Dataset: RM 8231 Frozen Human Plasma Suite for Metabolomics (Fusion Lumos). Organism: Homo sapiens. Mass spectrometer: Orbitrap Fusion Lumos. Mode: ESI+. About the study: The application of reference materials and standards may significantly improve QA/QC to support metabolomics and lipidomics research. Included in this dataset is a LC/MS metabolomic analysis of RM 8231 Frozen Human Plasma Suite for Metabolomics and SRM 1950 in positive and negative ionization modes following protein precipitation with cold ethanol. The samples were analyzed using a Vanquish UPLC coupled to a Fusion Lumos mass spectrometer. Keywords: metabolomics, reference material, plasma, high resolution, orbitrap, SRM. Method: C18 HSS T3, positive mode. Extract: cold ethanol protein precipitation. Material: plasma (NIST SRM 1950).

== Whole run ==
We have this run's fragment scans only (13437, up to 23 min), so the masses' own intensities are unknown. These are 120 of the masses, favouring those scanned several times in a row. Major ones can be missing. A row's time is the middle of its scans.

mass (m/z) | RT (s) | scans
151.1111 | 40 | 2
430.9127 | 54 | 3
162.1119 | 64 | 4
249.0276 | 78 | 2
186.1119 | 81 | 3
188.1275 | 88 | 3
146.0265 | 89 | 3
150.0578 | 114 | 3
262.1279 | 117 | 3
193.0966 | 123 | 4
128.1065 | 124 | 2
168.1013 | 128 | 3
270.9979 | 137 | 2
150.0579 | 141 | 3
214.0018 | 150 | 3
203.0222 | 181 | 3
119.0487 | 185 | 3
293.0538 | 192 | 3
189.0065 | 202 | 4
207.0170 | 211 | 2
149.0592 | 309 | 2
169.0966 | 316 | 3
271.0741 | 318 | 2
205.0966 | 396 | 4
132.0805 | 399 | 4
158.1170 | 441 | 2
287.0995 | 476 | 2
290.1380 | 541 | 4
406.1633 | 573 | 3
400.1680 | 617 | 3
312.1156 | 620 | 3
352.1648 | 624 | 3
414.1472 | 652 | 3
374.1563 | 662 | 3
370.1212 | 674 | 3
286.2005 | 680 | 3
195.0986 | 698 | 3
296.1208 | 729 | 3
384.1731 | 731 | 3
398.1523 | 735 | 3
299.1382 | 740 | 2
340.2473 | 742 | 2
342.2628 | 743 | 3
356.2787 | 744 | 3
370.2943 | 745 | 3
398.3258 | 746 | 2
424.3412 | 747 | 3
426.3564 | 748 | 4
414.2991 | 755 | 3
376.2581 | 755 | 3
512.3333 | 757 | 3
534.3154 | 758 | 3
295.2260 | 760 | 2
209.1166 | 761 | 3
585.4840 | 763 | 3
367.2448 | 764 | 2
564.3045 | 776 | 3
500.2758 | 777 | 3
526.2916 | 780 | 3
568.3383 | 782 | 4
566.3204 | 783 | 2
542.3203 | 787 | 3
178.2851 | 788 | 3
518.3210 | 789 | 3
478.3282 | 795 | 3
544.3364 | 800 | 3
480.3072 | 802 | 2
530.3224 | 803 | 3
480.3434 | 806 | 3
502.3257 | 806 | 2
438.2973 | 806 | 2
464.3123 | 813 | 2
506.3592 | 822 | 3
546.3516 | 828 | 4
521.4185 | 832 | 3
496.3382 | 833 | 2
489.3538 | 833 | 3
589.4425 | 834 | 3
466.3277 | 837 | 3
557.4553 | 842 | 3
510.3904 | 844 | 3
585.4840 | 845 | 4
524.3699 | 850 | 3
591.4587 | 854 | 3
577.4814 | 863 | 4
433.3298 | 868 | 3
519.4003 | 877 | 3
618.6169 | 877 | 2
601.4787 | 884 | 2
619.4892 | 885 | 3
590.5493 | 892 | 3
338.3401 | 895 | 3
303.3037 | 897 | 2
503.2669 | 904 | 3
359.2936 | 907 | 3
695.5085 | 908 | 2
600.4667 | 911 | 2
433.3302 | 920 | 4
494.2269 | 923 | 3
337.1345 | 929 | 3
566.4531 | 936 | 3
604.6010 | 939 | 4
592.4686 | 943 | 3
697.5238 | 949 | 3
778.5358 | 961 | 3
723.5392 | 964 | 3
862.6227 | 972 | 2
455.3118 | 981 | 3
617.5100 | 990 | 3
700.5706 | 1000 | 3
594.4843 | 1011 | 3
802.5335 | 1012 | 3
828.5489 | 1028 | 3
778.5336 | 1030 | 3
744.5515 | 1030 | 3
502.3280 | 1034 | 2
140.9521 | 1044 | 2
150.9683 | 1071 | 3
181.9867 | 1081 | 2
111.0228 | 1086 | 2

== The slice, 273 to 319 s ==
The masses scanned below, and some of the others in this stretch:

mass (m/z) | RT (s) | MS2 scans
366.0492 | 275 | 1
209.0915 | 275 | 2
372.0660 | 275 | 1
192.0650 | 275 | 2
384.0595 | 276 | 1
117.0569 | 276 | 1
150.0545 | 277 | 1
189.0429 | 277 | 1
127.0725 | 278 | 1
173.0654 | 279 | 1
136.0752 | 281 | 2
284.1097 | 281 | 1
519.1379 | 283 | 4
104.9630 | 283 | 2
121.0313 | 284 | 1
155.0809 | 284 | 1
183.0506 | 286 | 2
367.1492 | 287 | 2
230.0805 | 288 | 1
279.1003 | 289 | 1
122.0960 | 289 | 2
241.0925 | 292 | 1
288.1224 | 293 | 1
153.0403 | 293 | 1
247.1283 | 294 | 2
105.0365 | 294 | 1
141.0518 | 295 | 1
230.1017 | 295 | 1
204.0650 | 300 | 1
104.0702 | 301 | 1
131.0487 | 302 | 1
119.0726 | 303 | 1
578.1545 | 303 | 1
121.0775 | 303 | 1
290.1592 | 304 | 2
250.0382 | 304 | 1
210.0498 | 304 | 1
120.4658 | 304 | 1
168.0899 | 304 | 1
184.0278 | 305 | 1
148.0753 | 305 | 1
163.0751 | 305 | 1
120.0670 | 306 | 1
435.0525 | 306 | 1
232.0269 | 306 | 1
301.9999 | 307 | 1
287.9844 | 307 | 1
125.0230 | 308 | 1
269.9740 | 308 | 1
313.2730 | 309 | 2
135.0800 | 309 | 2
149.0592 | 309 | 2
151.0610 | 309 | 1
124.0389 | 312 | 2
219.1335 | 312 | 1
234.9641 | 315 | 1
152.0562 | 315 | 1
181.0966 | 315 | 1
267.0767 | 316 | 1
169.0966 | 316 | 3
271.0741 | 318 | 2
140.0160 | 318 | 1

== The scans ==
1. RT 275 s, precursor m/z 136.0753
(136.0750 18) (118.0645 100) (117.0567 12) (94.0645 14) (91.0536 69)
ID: Composition C8H10NO+; not identified further. Confidence 1.00. Class: Organooxygen compounds. Possibly formed in the source.
Peaks: 91.0536 C7H7+ loss of CH3NO; 94.0645 C6H8N+ loss of C2H2O; 117.0567 C8H7N+•; 118.0645 C8H8N+ loss of H2O; 136.0750 C8H10NO+ precursor

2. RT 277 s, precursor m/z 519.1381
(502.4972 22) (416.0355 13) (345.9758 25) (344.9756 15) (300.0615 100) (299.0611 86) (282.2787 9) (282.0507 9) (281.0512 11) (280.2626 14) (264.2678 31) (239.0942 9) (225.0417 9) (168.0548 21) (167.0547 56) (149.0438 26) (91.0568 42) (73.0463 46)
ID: Small ions: 168.0548 C10H6N3+, 149.0438 C5H9O5+. No confident formula. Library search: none.

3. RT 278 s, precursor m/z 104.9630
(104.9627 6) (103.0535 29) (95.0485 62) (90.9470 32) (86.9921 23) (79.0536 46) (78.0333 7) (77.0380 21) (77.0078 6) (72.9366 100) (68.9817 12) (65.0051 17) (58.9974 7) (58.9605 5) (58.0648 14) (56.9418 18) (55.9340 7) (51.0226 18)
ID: Mass differences fit CH4O to 72.9366. No confident formula. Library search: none.

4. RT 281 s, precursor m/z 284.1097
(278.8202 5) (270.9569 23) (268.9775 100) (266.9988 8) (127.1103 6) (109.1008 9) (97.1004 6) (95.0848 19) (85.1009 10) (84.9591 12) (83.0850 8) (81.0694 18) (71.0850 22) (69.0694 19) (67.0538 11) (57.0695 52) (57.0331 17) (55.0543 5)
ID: Small ions: 97.1004 C7H13+, 95.0848 C7H11+, 85.1009 C6H13+, 83.0850 C6H11+, 81.0694 C6H9+, 71.0850 C5H11+, 69.0694 C5H9+, 67.0538 C5H7+, 57.0695 C4H9+, 57.0331 C3H5O+. No confident formula. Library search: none.

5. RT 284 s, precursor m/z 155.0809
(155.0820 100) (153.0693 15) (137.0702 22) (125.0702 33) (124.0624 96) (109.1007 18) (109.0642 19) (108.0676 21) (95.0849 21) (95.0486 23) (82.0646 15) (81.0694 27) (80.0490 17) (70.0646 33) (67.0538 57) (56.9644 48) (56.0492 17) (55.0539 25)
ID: Composition C7H11N2O2+; not identified further. Confidence 0.99. Class: Diazines.
Peaks: 55.0539 C4H7+; 56.0492 C3H6N+ loss of C4H5NO2; 67.0538 C5H7+ loss of C2H4N2O2; 70.0646 C4H8N+ loss of C3H3NO2; 80.0490 C5H6N+ loss of C2H5NO2; 81.0694 C6H9+ loss of CH2N2O2; 82.0646 C5H8N+ loss of C2H3NO2; 95.0486 C6H7O+ loss of CH4N2O; 108.0676 C6H8N2+•; 124.0624 C6H8N2O+•; 125.0702 C6H9N2O+ loss of CH2O; 137.0702 C7H9N2O+ loss of H2O; 155.0820 C7H11N2O2+ precursor

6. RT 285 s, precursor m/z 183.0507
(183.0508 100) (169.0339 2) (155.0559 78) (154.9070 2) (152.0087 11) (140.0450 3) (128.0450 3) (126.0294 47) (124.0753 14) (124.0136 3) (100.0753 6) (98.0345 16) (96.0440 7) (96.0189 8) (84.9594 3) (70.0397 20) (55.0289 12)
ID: C6H6N4O3, seen as [M+H]+. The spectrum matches 1-methyluric acid, Cn1c(=O)[nH]c2[nH]c(=O)[nH]c2c1=O (MSI level 2). (Organoheterocyclic compounds > Imidazopyrimidines).
Peaks: 55.0289 C2H3N2+; 96.0189 C3H2N3O+ loss of C3H5NO2; 98.0345 C3H4N3O+ loss of C3H3NO2; 124.0136 C4H2N3O2+ loss of C2H5NO; 126.0294 C4H4N3O2+ loss of C2H3NO; 128.0450 C4H6N3O2+ loss of C2HNO; 140.0450 C5H6N3O2+ loss of HNCO; 155.0559 C5H7N4O2+ loss of CO; 183.0508 C6H7N4O3+ precursor

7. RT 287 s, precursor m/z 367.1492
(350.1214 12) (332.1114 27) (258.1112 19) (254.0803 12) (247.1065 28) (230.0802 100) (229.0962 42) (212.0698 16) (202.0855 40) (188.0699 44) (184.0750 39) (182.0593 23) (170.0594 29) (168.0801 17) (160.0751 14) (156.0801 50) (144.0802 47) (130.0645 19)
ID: Tentative: 1-beta-D-Glucopyranosyl-L-tryptophan (C17H22N2O7, [M+H]+), NC(Cc1cn(C2OC(CO)C(O)C(O)C2O)c2ccccc12)C(=O)O, or a close isomer.
Peaks: 130.0645 C9H8N+; 144.0802 C10H10N+; 156.0801 C11H10N+; 160.0751 C10H10NO+; 168.0801 C12H10N+; 170.0594 C11H8NO+; 182.0593 C12H8NO+; 184.0750 C12H10NO+; 188.0699 C11H10NO2+; 202.0855 C12H12NO2+; 229.0962 C13H13N2O2+; 230.0802 C13H12NO3+; 258.1112 C15H16NO3+; 332.1114 C17H18NO6+ loss of H2O + NH3

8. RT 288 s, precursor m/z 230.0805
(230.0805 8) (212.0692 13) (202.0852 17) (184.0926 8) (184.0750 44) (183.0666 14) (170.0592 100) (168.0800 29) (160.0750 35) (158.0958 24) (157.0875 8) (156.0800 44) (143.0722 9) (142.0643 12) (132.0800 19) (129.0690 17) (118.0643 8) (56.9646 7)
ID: Level 4: C13H12NO3+.
Peaks: 118.0643 C8H8N+; 129.0690 C10H9+; 132.0800 C9H10N+ loss of C4H2O3; 142.0643 C10H8N+ loss of C3H4O3; 156.0800 C11H10N+ loss of C2H2O3; 158.0958 C11H12N+ loss of C2O3; 160.0750 C10H10NO+ loss of C3H2O2; 168.0800 C12H10N+ loss of CH2O3; 170.0592 C11H8NO+ loss of C2H4O2; 183.0666 C12H9NO+•; 184.0750 C12H10NO+ loss of CH2O2; 202.0852 C12H12NO2+ loss of CO; 212.0692 C13H10NO2+ loss of H2O; 230.0805 C13H12NO3+ precursor

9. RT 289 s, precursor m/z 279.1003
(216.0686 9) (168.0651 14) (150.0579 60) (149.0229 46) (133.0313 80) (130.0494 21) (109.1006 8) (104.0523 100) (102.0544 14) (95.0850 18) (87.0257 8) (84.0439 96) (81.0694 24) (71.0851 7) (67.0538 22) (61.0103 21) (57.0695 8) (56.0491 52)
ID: Tentative: gamma-Glutamylmethionine (C10H18N2O5S, [M+H]+), CSCCC(N=C(O)CCC(N)C(=O)O)C(=O)O, or a close isomer.
Peaks: 56.0491 C3H6N+; 61.0103 C2H5S+; 84.0439 C4H6NO+; 87.0257 C4H7S+; 102.0544 C4H8NO2+; 104.0523 C4H10NS+; 130.0494 C5H8NO3+; 133.0313 C5H9O2S+; 149.0229 C8H5O3+; 150.0579 C5H12NO2S+; 168.0651 C8H10NO3+

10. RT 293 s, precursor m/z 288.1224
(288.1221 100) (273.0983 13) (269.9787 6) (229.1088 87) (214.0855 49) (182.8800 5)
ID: Composition C16H18NO4+; not identified further. Confidence 1.00.
Peaks: 214.0855 C13H12NO2+ loss of C3H6O2; 229.1088 C14H15NO2+•; 273.0983 C15H15NO4+•; 288.1221 C16H18NO4+ precursor

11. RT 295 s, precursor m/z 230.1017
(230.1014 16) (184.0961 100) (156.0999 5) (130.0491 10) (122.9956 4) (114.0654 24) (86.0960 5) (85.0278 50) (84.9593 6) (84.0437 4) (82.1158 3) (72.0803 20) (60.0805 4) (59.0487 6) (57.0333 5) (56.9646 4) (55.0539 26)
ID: Ion C10H16NO5+, likely [M+H]+ of C10H15NO5; structure open. Confidence 0.79. Class: Carboxylic acids and derivatives.
Ranked candidates for C10H15NO5 [M+H]+: CC(C)C(C(=O)O)N1C(=O)CCC1C(=O)O (in silico) (16%); CC(C)C(C(=O)O)N1CC(C(=O)O)CC1=O (5%); not listed (79%)
Peaks: 55.0539 C4H7+; 57.0333 C3H5O+; 59.0487 C3H7O+; 72.0803 C4H10N+; 84.0437 C4H6NO+; 85.0278 C4H5O2+; 86.0960 C5H12N+; 130.0491 C5H8NO3+; 184.0961 C9H14NO3+ loss of CH2O2; 230.1014 C10H16NO5+ precursor

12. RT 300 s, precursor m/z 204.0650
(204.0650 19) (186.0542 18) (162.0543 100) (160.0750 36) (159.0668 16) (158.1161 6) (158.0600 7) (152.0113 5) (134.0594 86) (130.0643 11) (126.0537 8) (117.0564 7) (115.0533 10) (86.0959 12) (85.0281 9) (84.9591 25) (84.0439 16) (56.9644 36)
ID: Composition C11H10NO3+; not identified further. Confidence 1.00.
Peaks: 84.0439 C4H6NO+; 85.0281 C4H5O2+; 115.0533 C9H7+ loss of C2H3NO3; 130.0643 C9H8N+ loss of C2H2O3; 134.0594 C8H8NO+ loss of C3H2O2; 158.0600 C10H8NO+ loss of CH2O2; 159.0668 C10H9NO+•; 160.0750 C10H10NO+ loss of CO2; 162.0543 C9H8NO2+ loss of C2H2O; 186.0542 C11H8NO2+ loss of H2O; 204.0650 C11H10NO3+ precursor

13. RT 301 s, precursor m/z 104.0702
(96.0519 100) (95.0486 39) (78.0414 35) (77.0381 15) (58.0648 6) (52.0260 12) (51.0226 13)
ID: Best ion formula, uncertain: C4H10NO2+. Some main peaks are unassigned, so the spectrum may be mixed.

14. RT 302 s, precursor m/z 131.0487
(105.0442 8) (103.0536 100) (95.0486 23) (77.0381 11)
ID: Composition C9H7O+; not identified further. Confidence 1.00.
Peaks: 77.0381 C6H5+ loss of C3H2O; 103.0536 C8H7+ loss of CO

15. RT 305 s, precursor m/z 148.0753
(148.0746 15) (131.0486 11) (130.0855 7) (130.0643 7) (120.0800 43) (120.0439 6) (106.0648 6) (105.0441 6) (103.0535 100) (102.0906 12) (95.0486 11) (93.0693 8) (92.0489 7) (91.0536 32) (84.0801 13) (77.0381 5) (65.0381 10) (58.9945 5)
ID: Composition C9H10NO+; not identified further. Confidence 1.00.
Peaks: 65.0381 C5H5+ loss of C4H5NO; 77.0381 C6H5+ loss of C3H5NO; 91.0536 C7H7+ loss of C2H3NO; 92.0489 C6H6N+ loss of C3H4O; 93.0693 C7H9+ loss of C2HNO; 95.0486 C6H7O+ loss of C3H3N; 103.0535 C8H7+ loss of CH3NO; 106.0648 C7H8N+ loss of C2H2O; 120.0439 C7H6NO+ loss of C2H4; 120.0800 C8H10N+ loss of CO; 130.0643 C9H8N+ loss of H2O; 131.0486 C9H7O+ loss of NH3; 148.0746 C9H10NO+ precursor

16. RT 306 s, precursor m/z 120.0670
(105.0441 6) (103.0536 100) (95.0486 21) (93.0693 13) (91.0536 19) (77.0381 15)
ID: Small ions: 105.0441 C6H5N2+, 91.0536 C7H7+, 77.0381 C6H5+. No confident formula. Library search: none.

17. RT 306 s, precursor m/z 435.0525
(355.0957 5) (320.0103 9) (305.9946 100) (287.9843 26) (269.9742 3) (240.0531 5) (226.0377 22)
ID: No confident formula. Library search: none.

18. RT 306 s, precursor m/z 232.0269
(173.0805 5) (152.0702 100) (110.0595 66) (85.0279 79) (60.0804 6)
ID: Formula C8H9NO5S, ion [M+H]+. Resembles Paracetamol sulfate (c1cc(NC(C)=O)ccc1OS(=O)(=O)O) but not peak for peak; possibly an isomer.
Peaks: 110.0595 C6H8NO+; 152.0702 C8H10NO2+ loss of SO3

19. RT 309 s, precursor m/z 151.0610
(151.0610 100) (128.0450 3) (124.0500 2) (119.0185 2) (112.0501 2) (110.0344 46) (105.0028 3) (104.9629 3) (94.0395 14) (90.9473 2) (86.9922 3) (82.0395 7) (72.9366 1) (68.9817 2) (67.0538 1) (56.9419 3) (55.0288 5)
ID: Composition C6H7N4O+; not identified further. Confidence 1.00. Class: Imidazopyrimidines.
Peaks: 55.0288 C2H3N2+ loss of C4H4N2O; 82.0395 C3H4N3+ loss of C3H3NO; 94.0395 C4H4N3+ loss of C2H3NO; 110.0344 C4H4N3O+ loss of C2H3N; 151.0610 C6H7N4O+ precursor

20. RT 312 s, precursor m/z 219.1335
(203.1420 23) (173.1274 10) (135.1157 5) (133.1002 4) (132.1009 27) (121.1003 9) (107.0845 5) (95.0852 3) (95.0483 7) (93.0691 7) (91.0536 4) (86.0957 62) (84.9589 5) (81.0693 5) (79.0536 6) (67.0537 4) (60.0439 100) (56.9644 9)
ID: Formula C9H18N2O4, ion [M+H]+. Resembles Serylleucine (CC(C)CC(NC(=O)C(N)CO)C(=O)O) but not peak for peak; possibly an isomer.
Peaks: 60.0439 C2H6NO+; 86.0957 C5H12N+; 132.1009 C6H14NO2+ loss of C3H5NO2; 173.1274 C8H17N2O2+ loss of CH2O2

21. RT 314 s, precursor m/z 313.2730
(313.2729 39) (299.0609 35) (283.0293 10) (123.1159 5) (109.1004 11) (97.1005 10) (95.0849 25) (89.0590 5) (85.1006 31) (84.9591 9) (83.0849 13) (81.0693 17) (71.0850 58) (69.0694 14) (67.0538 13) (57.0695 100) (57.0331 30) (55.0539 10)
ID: Tentatively the lipid MG 16:0 (C19H38O4, [M+H-H2O]+). Confidence 0.63.
Peaks: 55.0539 C4H7+; 57.0331 C3H5O+; 57.0695 C4H9+; 67.0538 C5H7+; 69.0694 C5H9+; 71.0850 C5H11+; 81.0693 C6H9+; 83.0849 C6H11+; 85.1006 C6H13+; 95.0849 C7H11+; 97.1005 C7H13+; 109.1004 C8H13+; 123.1159 C9H15+; 313.2729 C19H37O3+ precursor

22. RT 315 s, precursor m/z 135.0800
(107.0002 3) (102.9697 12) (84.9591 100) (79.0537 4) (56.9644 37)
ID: Composition C9H11O+; not identified further. A better scan would help confirm this. Some main peaks are unassigned, so the spectrum may be mixed.

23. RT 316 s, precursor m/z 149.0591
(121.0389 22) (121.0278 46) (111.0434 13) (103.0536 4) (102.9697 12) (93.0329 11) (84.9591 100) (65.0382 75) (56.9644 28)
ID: Best ion formula, uncertain: C9H9O2+.

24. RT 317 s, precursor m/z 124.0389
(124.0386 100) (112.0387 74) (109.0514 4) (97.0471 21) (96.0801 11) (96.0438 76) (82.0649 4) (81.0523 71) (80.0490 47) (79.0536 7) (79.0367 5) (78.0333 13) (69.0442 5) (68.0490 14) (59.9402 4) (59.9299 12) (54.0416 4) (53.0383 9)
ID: Ion C6H6NO2+, likely [M+H]+ of C6H5NO2; structure open. Confidence 0.80.
Peaks: 53.0383 C4H5+ loss of C2HNO2; 68.0490 C4H6N+ loss of C2O2; 78.0333 C5H4N+ loss of CH2O2; 80.0490 C5H6N+ loss of CO2; 96.0438 C5H6NO+ loss of CO; 124.0386 C6H6NO2+ precursor

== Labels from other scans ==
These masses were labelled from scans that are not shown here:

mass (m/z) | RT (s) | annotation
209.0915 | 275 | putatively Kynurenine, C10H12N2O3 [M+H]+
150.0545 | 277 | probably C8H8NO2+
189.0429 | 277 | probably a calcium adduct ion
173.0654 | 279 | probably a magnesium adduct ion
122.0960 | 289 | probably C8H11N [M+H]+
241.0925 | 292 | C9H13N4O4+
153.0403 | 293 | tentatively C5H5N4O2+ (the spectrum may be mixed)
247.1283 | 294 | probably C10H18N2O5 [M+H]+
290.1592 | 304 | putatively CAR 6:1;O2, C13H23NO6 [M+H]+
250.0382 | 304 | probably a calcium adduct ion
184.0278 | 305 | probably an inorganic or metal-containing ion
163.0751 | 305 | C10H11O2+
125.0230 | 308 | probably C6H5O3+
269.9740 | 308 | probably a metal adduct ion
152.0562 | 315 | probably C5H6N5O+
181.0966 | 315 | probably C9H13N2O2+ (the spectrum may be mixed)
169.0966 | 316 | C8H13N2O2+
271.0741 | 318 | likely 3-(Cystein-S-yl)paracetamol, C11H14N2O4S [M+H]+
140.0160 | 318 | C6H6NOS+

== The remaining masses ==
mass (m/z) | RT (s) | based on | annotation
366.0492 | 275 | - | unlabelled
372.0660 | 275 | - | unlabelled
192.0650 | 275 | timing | probably [M+H-NH3]+ of the molecule that gives 209.0915 (putatively Kynurenine)
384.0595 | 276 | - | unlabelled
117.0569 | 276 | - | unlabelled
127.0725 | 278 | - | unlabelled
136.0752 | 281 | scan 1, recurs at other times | C8H10NO+ (perhaps background, or a peak's tail)
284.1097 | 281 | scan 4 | unlabelled
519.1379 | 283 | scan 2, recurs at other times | unlabelled (perhaps background, or a peak's tail)
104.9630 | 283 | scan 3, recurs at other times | unlabelled (perhaps background, or a peak's tail)
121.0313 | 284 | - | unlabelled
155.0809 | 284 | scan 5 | C7H11N2O2+
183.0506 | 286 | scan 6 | putatively 1-methyluric acid, C6H6N4O3 [M+H]+
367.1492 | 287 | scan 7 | tentatively 1-beta-D-Glucopyranosyl-L-tryptophan or an isomer, C17H22N2O7 [M+H]+
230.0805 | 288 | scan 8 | C13H12NO3+
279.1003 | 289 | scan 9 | tentatively gamma-Glutamylmethionine or an isomer, C10H18N2O5S [M+H]+
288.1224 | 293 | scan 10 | C16H18NO4+
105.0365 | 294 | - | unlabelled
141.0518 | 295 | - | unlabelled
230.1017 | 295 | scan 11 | probably C10H15NO5 [M+H]+
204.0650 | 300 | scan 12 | C11H10NO3+
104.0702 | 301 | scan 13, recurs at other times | tentatively C4H10NO2+ (the spectrum may be mixed) (perhaps background, or a peak's tail)
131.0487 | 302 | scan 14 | C9H7O+
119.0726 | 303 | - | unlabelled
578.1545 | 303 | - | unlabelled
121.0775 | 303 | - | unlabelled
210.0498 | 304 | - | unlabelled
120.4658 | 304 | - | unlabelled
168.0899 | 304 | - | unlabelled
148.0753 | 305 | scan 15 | C9H10NO+
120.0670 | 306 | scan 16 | unlabelled
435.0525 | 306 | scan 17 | unlabelled
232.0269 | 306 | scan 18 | tentatively Paracetamol sulfate or an isomer, C8H9NO5S [M+H]+
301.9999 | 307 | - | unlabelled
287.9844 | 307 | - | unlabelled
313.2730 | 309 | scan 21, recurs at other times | tentatively MG 16:0, C19H38O4 [M+H-H2O]+ (perhaps background, or a peak's tail)
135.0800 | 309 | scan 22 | probably C9H11O+ (the spectrum may be mixed)
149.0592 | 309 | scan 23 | tentatively C9H9O2+
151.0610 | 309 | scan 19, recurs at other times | C6H7N4O+ (perhaps background, or a peak's tail)
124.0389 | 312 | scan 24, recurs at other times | probably C6H5NO2 [M+H]+ (perhaps background, or a peak's tail)
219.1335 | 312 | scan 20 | tentatively Serylleucine or an isomer, C9H18N2O4 [M+H]+
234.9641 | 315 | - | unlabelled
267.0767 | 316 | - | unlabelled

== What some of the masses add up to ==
- At 275 s, 2 masses probably come from one molecule, putatively Kynurenine (C10H12N2O3): 209.0915 [M+H]+ and 192.0650 [M+H-NH3]+.